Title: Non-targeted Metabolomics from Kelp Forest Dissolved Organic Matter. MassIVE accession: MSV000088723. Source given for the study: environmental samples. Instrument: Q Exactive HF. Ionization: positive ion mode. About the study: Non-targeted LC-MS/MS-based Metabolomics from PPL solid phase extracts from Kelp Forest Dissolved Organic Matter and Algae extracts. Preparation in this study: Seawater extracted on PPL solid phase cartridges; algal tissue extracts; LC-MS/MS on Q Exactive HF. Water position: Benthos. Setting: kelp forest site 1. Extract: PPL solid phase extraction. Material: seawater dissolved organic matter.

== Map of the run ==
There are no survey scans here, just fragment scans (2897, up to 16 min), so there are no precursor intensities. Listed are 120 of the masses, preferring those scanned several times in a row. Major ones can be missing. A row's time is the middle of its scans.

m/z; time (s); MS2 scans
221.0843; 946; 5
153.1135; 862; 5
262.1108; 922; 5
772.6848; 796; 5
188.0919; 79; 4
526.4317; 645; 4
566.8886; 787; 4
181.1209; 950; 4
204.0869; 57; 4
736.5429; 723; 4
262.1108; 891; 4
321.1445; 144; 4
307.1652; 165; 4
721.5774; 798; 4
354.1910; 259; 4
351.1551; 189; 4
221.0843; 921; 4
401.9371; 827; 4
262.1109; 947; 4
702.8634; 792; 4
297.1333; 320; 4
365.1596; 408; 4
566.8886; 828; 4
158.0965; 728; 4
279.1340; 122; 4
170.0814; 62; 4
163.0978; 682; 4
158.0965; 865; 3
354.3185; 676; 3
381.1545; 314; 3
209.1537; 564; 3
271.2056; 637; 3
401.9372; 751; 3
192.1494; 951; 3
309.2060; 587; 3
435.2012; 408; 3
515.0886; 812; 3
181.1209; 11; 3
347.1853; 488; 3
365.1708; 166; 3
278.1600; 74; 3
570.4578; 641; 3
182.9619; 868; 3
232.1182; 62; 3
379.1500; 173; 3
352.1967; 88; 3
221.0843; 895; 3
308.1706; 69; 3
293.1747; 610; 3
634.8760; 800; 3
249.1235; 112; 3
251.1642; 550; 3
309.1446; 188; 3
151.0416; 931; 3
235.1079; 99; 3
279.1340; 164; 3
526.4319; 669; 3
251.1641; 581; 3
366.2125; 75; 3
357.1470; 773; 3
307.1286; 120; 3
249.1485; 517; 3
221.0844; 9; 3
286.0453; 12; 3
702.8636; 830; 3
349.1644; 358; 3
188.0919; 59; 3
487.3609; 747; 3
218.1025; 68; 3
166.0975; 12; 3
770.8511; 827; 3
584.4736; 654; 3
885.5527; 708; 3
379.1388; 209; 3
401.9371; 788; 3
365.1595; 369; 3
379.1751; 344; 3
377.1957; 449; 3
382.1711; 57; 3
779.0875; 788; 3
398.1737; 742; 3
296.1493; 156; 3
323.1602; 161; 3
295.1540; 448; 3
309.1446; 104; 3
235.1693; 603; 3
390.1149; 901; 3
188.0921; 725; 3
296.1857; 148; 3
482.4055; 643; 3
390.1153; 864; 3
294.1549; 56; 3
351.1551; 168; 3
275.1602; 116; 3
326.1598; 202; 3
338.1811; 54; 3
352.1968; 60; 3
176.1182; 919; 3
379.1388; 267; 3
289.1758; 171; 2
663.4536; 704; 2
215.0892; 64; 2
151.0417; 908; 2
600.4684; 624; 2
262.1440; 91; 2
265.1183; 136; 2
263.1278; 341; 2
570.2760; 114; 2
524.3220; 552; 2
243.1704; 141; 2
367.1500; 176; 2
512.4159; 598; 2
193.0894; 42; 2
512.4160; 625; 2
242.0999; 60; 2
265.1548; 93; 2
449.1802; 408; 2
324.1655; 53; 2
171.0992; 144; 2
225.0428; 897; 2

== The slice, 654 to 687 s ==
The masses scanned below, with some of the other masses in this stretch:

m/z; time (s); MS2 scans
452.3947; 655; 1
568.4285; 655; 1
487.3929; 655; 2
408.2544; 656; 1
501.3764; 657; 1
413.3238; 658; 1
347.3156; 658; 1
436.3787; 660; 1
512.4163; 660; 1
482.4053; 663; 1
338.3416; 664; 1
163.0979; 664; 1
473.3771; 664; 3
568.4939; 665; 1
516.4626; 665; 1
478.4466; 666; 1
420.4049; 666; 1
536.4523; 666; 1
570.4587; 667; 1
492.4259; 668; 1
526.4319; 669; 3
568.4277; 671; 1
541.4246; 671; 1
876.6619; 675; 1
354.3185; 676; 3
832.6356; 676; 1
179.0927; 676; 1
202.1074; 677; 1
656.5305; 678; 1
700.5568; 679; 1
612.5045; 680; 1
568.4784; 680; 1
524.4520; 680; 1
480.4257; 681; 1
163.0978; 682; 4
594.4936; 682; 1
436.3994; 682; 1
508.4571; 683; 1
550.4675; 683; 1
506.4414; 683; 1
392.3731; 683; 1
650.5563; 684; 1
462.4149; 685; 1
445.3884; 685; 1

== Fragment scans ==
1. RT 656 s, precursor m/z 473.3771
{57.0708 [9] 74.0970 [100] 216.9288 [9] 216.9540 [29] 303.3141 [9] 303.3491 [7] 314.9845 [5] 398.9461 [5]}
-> Small ions: 74.0970 C4H12N+. Formula candidates: C26H53N2O3S+ 0.08. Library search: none.

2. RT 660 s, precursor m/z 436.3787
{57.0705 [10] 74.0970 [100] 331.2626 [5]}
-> The ion is C27H50NO3+. Estimated probability 0.97.
Annotated peaks:
57.0705 = C4H9+
74.0970 = C4H12N+

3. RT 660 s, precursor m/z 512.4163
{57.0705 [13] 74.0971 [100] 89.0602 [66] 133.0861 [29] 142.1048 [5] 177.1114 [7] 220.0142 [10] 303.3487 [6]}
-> Tentative composition C26H58NO8+. Estimated probability 0.89. Likely class: Organooxygen compounds.
Annotated peaks:
57.0705 = C4H9+
89.0602 = C4H9O2+
133.0861 = C6H13O3+

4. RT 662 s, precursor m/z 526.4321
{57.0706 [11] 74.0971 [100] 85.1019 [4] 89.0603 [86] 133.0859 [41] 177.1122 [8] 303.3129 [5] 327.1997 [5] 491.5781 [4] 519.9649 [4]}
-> Tentative composition C27H60NO8+. Estimated probability 0.62.
Annotated peaks:
57.0706 = C4H9+
85.1019 = C6H13+

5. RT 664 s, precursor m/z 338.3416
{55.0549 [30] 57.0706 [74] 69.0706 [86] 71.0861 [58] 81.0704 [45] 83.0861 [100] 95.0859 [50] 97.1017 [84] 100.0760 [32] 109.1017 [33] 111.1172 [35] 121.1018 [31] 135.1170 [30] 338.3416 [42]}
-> Ion C22H44NO+, likely [M+H]+ of C22H43NO; structure open. Estimated probability 0.93. Likely class: Fatty Acyls.
Annotated peaks:
55.0549 = C4H7+
57.0706 = C4H9+
69.0706 = C5H9+
71.0861 = C5H11+
81.0704 = C6H9+
83.0861 = C6H11+
95.0859 = C7H11+
97.1017 = C7H13+
100.0760 = C5H10NO+
109.1017 = C8H13+
111.1172 = C8H15+
121.1018 = C9H13+
135.1170 = C10H15+
338.3416 = precursor

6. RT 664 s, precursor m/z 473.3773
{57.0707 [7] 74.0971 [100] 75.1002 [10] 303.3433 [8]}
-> Small ions: 74.0971 C4H12N+. Formula candidates: C26H53N2O3S+ 0.17. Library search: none.

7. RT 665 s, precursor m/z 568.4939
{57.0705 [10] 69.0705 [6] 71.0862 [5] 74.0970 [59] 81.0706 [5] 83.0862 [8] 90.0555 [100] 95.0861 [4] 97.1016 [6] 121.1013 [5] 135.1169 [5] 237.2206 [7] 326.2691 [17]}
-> [M+H]+ of C34H65NO5; a weak lead is CC(C)CCCCCCCCCCCC(=O)OC(CCCCCCCCCCCC(C)C)CC(=O)NCC(=O)O or something close to it. Estimated probability 0.51.
Annotated peaks:
57.0705 = C4H9+
69.0705 = C5H9+
71.0862 = C5H11+
74.0970 = C4H12N+
81.0706 = C6H9+
83.0862 = C6H11+
90.0555 = C3H8NO2+
95.0861 = C7H11+
97.1016 = C7H13+
121.1013 = C9H13+
135.1169 = C10H15+
326.2691 = C19H36NO3+

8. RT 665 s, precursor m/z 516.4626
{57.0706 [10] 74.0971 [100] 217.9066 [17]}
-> Tentative composition C30H62NO5+. Estimated probability 0.82.
Annotated peaks:
57.0706 = C4H9+
74.0971 = C4H12N+
Candidates for C30H58O5 [M+NH4]+, with the chance of each:
tridecyl 2-(2-oxo-2-tridecoxyethoxy)acetate, CCCCCCCCCCCCCOC(=O)COCC(=O)OCCCCCCCCCCCCC, p=0.09
something else, p=0.91

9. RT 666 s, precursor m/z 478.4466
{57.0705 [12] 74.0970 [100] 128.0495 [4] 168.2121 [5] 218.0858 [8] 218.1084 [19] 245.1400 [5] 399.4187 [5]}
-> Small ions: 74.0970 C4H12N+, 57.0705 C4H9+. No confident formula. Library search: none.

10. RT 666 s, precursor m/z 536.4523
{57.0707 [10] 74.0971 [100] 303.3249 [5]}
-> Tentative composition C29H62NO7+. This ion alone may not settle the call. Estimated probability 0.86.
Annotated peaks:
57.0707 = C4H9+
74.0971 = C4H12N+

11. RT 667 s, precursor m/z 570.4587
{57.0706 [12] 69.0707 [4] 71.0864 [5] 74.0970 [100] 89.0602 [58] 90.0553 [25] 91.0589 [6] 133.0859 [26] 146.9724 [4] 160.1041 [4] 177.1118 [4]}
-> Tentative composition C29H64NO9+. Estimated probability 0.83. Likely class: Organooxygen compounds.
Annotated peaks:
57.0706 = C4H9+
69.0707 = C5H9+
71.0864 = C5H11+
89.0602 = C4H9O2+
133.0859 = C6H13O3+
177.1118 = C8H17O4+

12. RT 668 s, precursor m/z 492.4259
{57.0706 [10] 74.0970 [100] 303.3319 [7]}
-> Tentative composition C27H58NO6+. This ion alone may not settle the call. Estimated probability 0.87.
Annotated peaks:
57.0706 = C4H9+
74.0970 = C4H12N+

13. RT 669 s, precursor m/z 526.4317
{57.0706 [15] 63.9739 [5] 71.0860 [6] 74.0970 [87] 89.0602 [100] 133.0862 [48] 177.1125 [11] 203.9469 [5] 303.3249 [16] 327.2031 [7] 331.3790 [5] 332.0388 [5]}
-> Tentative composition C27H60NO8+. Estimated probability 0.62.
Annotated peaks:
57.0706 = C4H9+
71.0860 = C5H11+

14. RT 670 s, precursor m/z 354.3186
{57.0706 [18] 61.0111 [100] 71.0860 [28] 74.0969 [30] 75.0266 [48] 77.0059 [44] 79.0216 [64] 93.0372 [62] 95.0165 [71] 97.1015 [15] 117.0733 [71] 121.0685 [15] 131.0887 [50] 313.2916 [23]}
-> Small ions: 97.1015 C7H13+, 74.0969 C4H12N+, 71.0860 C5H11+. No confident formula. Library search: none.

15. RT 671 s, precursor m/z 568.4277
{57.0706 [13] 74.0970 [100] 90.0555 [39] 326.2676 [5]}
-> Small ions: 90.0555 C3H8NO2+, 74.0970 C4H12N+. Formula candidates: C36H59NO2P+ 0.25. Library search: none.

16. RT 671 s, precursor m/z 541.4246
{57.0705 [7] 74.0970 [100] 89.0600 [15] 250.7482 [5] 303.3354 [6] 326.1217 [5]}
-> Small ions: 89.0600 C4H9O2+, 74.0970 C4H12N+, 57.0705 C4H9+. No confident formula. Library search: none.

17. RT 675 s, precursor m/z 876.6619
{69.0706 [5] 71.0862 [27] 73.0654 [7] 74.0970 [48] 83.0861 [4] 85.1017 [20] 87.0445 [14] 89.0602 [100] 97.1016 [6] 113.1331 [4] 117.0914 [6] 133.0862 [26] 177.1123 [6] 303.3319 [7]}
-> The ion is C44H94NO15+. Estimated probability 0.92. Likely class: Organooxygen compounds.
Annotated peaks:
69.0706 = C5H9+
71.0862 = C5H11+
73.0654 = C4H9O+
83.0861 = C6H11+
85.1017 = C6H13+
87.0445 = C4H7O2+
89.0602 = C4H9O2+
97.1016 = C7H13+
113.1331 = C8H17+
117.0914 = C6H13O2+
133.0862 = C6H13O3+
177.1123 = C8H17O4+

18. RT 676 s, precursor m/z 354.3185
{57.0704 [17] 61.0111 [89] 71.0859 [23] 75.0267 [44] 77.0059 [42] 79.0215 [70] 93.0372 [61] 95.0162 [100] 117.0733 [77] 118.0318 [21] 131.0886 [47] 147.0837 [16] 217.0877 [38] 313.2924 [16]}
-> Small ions: 71.0859 C5H11+, 57.0704 C4H9+. No confident formula. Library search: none.

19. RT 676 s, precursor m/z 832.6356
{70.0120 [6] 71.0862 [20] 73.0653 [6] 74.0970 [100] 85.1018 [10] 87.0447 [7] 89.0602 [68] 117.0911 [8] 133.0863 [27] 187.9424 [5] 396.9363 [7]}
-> Tentative composition C42H90NO14+. Estimated probability 0.86.
Annotated peaks:
71.0862 = C5H11+
73.0653 = C4H9O+
85.1018 = C6H13+
87.0447 = C4H7O2+
89.0602 = C4H9O2+
117.0911 = C6H13O2+
133.0863 = C6H13O3+

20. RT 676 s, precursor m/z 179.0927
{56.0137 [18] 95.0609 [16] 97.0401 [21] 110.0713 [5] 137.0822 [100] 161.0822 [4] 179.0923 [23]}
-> The ion is C8H11N4O+. Estimated probability 1.00.
Annotated peaks:
56.0137 = C2H2NO+
95.0609 = C5H7N2+ loss of C3H4N2O
97.0401 = C4H5N2O+ loss of C4H6N2
110.0713 = C5H8N3+ loss of C3H3NO
137.0822 = C6H9N4+ loss of C2H2O
161.0822 = C8H9N4+ loss of H2O
179.0923 = precursor

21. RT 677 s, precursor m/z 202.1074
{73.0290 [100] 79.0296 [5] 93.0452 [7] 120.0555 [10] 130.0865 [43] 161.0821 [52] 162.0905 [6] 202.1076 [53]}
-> The ion is C9H16NO4+. Estimated probability 0.97. Likely class: Carboxylic acids and derivatives. This scan alone may not settle the call.
Annotated peaks:
73.0290 = C3H5O2+
130.0865 = C6H12NO2+ loss of C3H4O2
161.0821 = C7H13O4+ loss of C2H3N
202.1076 = precursor

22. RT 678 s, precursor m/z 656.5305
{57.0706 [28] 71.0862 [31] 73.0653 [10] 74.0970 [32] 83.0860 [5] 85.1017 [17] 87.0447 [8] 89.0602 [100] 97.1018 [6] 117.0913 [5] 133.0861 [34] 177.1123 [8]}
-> The ion is C34H74NO10+. Estimated probability 1.00. Likely class: Organooxygen compounds.
Annotated peaks:
57.0706 = C4H9+
71.0862 = C5H11+
73.0653 = C4H9O+
83.0860 = C6H11+
85.1017 = C6H13+
87.0447 = C4H7O2+
97.1018 = C7H13+
117.0913 = C6H13O2+

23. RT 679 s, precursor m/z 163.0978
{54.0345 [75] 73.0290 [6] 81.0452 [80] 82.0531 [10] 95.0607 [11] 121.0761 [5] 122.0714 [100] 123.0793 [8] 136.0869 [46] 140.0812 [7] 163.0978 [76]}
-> The ion is C8H11N4+. Estimated probability 1.00.
Annotated peaks:
54.0345 = C3H4N+
81.0452 = C4H5N2+ loss of C4H6N2
95.0607 = C5H7N2+ loss of C3H4N2
121.0761 = C7H9N2+ loss of CH2N2
122.0714 = C6H8N3+ loss of C2H3N
136.0869 = C7H10N3+ loss of HCN
163.0978 = precursor

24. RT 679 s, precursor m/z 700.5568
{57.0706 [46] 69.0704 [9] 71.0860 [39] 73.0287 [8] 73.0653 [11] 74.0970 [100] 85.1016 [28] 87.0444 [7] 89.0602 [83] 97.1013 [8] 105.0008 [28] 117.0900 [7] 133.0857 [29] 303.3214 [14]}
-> The ion is C36H78NO11+. Estimated probability 0.99. Likely class: Organooxygen compounds.
Annotated peaks:
57.0706 = C4H9+
69.0704 = C5H9+
71.0860 = C5H11+
73.0287 = C3H5O2+
73.0653 = C4H9O+
85.1016 = C6H13+
87.0444 = C4H7O2+
89.0602 = C4H9O2+
97.1013 = C7H13+
133.0857 = C6H13O3+

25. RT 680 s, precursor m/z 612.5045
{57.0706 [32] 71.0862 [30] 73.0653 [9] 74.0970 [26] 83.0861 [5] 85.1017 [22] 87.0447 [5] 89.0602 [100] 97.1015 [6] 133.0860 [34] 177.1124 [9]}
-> The ion is C32H70NO9+. Estimated probability 0.99. Likely class: Organooxygen compounds.
Annotated peaks:
57.0706 = C4H9+
71.0862 = C5H11+
73.0653 = C4H9O+
83.0861 = C6H11+
85.1017 = C6H13+
87.0447 = C4H7O2+
97.1015 = C7H13+

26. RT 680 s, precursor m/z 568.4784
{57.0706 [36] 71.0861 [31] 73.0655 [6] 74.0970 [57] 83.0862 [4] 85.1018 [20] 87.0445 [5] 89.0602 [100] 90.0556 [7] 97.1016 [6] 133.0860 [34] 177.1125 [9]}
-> The ion is C30H66NO8+. Estimated probability 1.00. Likely class: Organooxygen compounds.
Annotated peaks:
57.0706 = C4H9+
71.0861 = C5H11+
73.0655 = C4H9O+
83.0862 = C6H11+
85.1018 = C6H13+
87.0445 = C4H7O2+
97.1016 = C7H13+

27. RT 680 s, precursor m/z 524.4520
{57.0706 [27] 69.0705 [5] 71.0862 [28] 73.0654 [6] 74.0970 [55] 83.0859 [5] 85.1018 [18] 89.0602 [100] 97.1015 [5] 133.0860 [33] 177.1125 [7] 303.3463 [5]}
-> The ion is C28H62NO7+. Estimated probability 0.99.
Annotated peaks:
57.0706 = C4H9+
69.0705 = C5H9+
71.0862 = C5H11+
73.0654 = C4H9O+
83.0859 = C6H11+
85.1018 = C6H13+
97.1015 = C7H13+

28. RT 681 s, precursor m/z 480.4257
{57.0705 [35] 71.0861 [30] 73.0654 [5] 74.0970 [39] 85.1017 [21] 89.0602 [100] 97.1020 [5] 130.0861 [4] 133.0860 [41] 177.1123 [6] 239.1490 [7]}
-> The ion is C26H58NO6+. Estimated probability 0.98.
Annotated peaks:
57.0705 = C4H9+
71.0861 = C5H11+
73.0654 = C4H9O+
85.1017 = C6H13+
97.1020 = C7H13+
239.1490 = C10H23O6+

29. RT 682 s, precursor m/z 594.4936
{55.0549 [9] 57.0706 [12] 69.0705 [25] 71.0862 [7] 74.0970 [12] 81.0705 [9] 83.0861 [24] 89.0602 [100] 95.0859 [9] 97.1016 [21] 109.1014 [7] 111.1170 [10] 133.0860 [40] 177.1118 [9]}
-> [M+NH4]+ of C32H64O8; a weak lead is CCCCCCCCC=CCCCCCCCCOCCOCCOCCOCCOCCOCCOCCO or something close to it. Estimated probability 0.61. Likely class: Organooxygen compounds.
Annotated peaks:
55.0549 = C4H7+
57.0706 = C4H9+
69.0705 = C5H9+
71.0862 = C5H11+
81.0705 = C6H9+
83.0861 = C6H11+
95.0859 = C7H11+
97.1016 = C7H13+
109.1014 = C8H13+
111.1170 = C8H15+

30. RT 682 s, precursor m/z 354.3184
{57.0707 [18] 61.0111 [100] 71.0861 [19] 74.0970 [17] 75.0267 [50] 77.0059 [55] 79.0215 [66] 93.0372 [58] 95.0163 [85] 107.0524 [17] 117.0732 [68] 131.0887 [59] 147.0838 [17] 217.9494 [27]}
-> Small ions: 74.0970 C4H12N+, 71.0861 C5H11+. No confident formula. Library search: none.

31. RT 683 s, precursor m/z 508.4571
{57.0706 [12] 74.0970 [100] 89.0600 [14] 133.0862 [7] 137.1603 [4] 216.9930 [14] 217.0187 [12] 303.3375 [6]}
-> The ion is C28H62NO6+. Estimated probability 0.95. Likely class: Organooxygen compounds. This scan alone may not settle the call.
Annotated peaks:
57.0706 = C4H9+

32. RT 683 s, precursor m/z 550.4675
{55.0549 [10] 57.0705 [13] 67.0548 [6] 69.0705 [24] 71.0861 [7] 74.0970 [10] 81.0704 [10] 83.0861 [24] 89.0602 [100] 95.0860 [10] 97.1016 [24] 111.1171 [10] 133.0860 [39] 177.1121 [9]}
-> [M+NH4]+ of C30H60O7; a weak lead is CCCCCCCCC=CCCCCCCCCOCCOCCOCCOCCOCCOCCO or something close to it. Estimated probability 0.63. Likely class: Organooxygen compounds.
Annotated peaks:
55.0549 = C4H7+
57.0705 = C4H9+
67.0548 = C5H7+
69.0705 = C5H9+
71.0861 = C5H11+
81.0704 = C6H9+
83.0861 = C6H11+
95.0860 = C7H11+
97.1016 = C7H13+
111.1171 = C8H15+

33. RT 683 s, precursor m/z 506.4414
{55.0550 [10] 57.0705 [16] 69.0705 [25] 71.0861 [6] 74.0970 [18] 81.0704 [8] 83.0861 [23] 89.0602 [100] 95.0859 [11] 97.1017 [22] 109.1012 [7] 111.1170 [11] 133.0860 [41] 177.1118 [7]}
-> [M+NH4]+ of C28H56O6; a weak lead is CCCCCCCCC=CCCCCCCCCOCCOCCOCCOCCOCCO or something close to it. Estimated probability 0.60. Likely class: Organooxygen compounds.
Annotated peaks:
55.0550 = C4H7+
57.0705 = C4H9+
69.0705 = C5H9+
71.0861 = C5H11+
81.0704 = C6H9+
83.0861 = C6H11+
95.0859 = C7H11+
97.1017 = C7H13+
109.1012 = C8H13+
111.1170 = C8H15+

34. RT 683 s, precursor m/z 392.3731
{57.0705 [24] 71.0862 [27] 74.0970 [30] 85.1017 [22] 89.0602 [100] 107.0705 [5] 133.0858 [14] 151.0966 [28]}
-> Tentative composition C22H50NO4+. Estimated probability 0.89. Likely class: Organooxygen compounds.
Annotated peaks:
57.0705 = C4H9+
71.0862 = C5H11+
85.1017 = C6H13+
107.0705 = C4H11O3+
151.0966 = C6H15O4+

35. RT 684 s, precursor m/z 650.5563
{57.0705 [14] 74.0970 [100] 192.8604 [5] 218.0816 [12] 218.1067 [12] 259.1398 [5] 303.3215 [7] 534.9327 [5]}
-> Small ions: 74.0970 C4H12N+, 57.0705 C4H9+. Formula candidates: C36H76NO8+ 0.52. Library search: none.

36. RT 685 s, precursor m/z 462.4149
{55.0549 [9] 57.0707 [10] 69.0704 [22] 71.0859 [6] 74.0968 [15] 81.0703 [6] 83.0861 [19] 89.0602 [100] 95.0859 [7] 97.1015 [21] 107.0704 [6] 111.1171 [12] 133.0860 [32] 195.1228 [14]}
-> [M+NH4]+ of C26H52O5; a weak lead is 2-[2-[2-(2-octadec-9-enoxyethoxy)ethoxy]ethoxy]ethanol, CCCCCCCCC=CCCCCCCCCOCCOCCOCCOCCO or something close to it. Estimated probability 0.63. Likely class: Organooxygen compounds.
Annotated peaks:
55.0549 = C4H7+
57.0707 = C4H9+
69.0704 = C5H9+
71.0859 = C5H11+
81.0703 = C6H9+
83.0861 = C6H11+
95.0859 = C7H11+
97.1015 = C7H13+
107.0704 = C4H11O3+
111.1171 = C8H15+
195.1228 = C8H19O5+

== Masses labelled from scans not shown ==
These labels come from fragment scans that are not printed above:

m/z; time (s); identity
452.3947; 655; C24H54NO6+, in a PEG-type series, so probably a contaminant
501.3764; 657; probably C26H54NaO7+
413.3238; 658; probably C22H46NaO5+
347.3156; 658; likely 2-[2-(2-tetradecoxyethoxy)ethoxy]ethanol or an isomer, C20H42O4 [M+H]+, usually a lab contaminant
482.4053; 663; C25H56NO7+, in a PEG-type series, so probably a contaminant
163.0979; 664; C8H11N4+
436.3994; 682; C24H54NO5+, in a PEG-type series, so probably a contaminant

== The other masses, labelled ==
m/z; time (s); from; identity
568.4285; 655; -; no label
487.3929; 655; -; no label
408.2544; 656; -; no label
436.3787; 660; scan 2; C27H50NO3+
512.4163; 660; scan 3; tentatively C26H58NO8+
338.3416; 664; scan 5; probably C22H43NO [M+H]+
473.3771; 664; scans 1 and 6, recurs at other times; no label (perhaps background, or a peak's tail)
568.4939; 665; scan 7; tentatively CC(C)CCCCCCCCCCCC(=O)OC(CCCCCCCCCCCC(C)C)CC(=O)NCC(=O)O or an isomer, C34H65NO5 [M+H]+
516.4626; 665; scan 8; tentatively C30H62NO5+
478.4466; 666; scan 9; no label
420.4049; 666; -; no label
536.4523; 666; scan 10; tentatively C29H62NO7+
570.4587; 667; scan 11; tentatively C29H64NO9+, in a PEG-type series, so probably a contaminant
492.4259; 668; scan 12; tentatively C27H58NO6+
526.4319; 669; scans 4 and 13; tentatively C27H60NO8+, in a PEG-type series, so probably a contaminant
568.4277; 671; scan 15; no label
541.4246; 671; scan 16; no label
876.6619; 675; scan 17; C44H94NO15+
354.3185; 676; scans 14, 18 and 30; no label
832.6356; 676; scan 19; tentatively C42H90NO14+
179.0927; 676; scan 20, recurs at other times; C8H11N4O+ (perhaps background, or a peak's tail)
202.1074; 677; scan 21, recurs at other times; probably C9H16NO4+ (perhaps background, or a peak's tail)
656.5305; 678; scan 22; C34H74NO10+, in a PEG-type series, so probably a contaminant
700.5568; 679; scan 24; C36H78NO11+
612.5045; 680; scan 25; C32H70NO9+, in a PEG-type series, so probably a contaminant
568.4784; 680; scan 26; C30H66NO8+, in a PEG-type series, so probably a contaminant
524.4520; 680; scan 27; C28H62NO7+, in a PEG-type series, so probably a contaminant
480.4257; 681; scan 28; C26H58NO6+, in a PEG-type series, so probably a contaminant
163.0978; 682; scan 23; C8H11N4+
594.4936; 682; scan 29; tentatively CCCCCCCCC=CCCCCCCCCOCCOCCOCCOCCOCCOCCOCCO or an isomer, C32H64O8 [M+NH4]+, usually a lab contaminant
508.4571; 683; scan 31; probably C28H62NO6+
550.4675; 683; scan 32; tentatively CCCCCCCCC=CCCCCCCCCOCCOCCOCCOCCOCCOCCO or an isomer, C30H60O7 [M+NH4]+, usually a lab contaminant
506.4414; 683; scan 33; tentatively CCCCCCCCC=CCCCCCCCCOCCOCCOCCOCCOCCO or an isomer, C28H56O6 [M+NH4]+, usually a lab contaminant
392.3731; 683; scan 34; tentatively C22H50NO4+, in a PEG-type series, so probably a contaminant
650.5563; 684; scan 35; no label
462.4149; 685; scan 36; tentatively 2-[2-[2-(2-octadec-9-enoxyethoxy)ethoxy]ethoxy]ethanol or an isomer, C26H52O5 [M+NH4]+, usually a lab contaminant
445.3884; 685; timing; probably [M+H]+ of the molecule that gives 462.4149 (C26H52O5), usually a lab contaminant

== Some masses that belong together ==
- At 685 s, 2 masses probably come from one molecule, tentatively 2-[2-[2-(2-octadec-9-enoxyethoxy)ethoxy]ethoxy]ethanol or an isomer (C26H52O5), usually a lab contaminant: 462.4149 [M+NH4]+ and 445.3884 [M+H]+.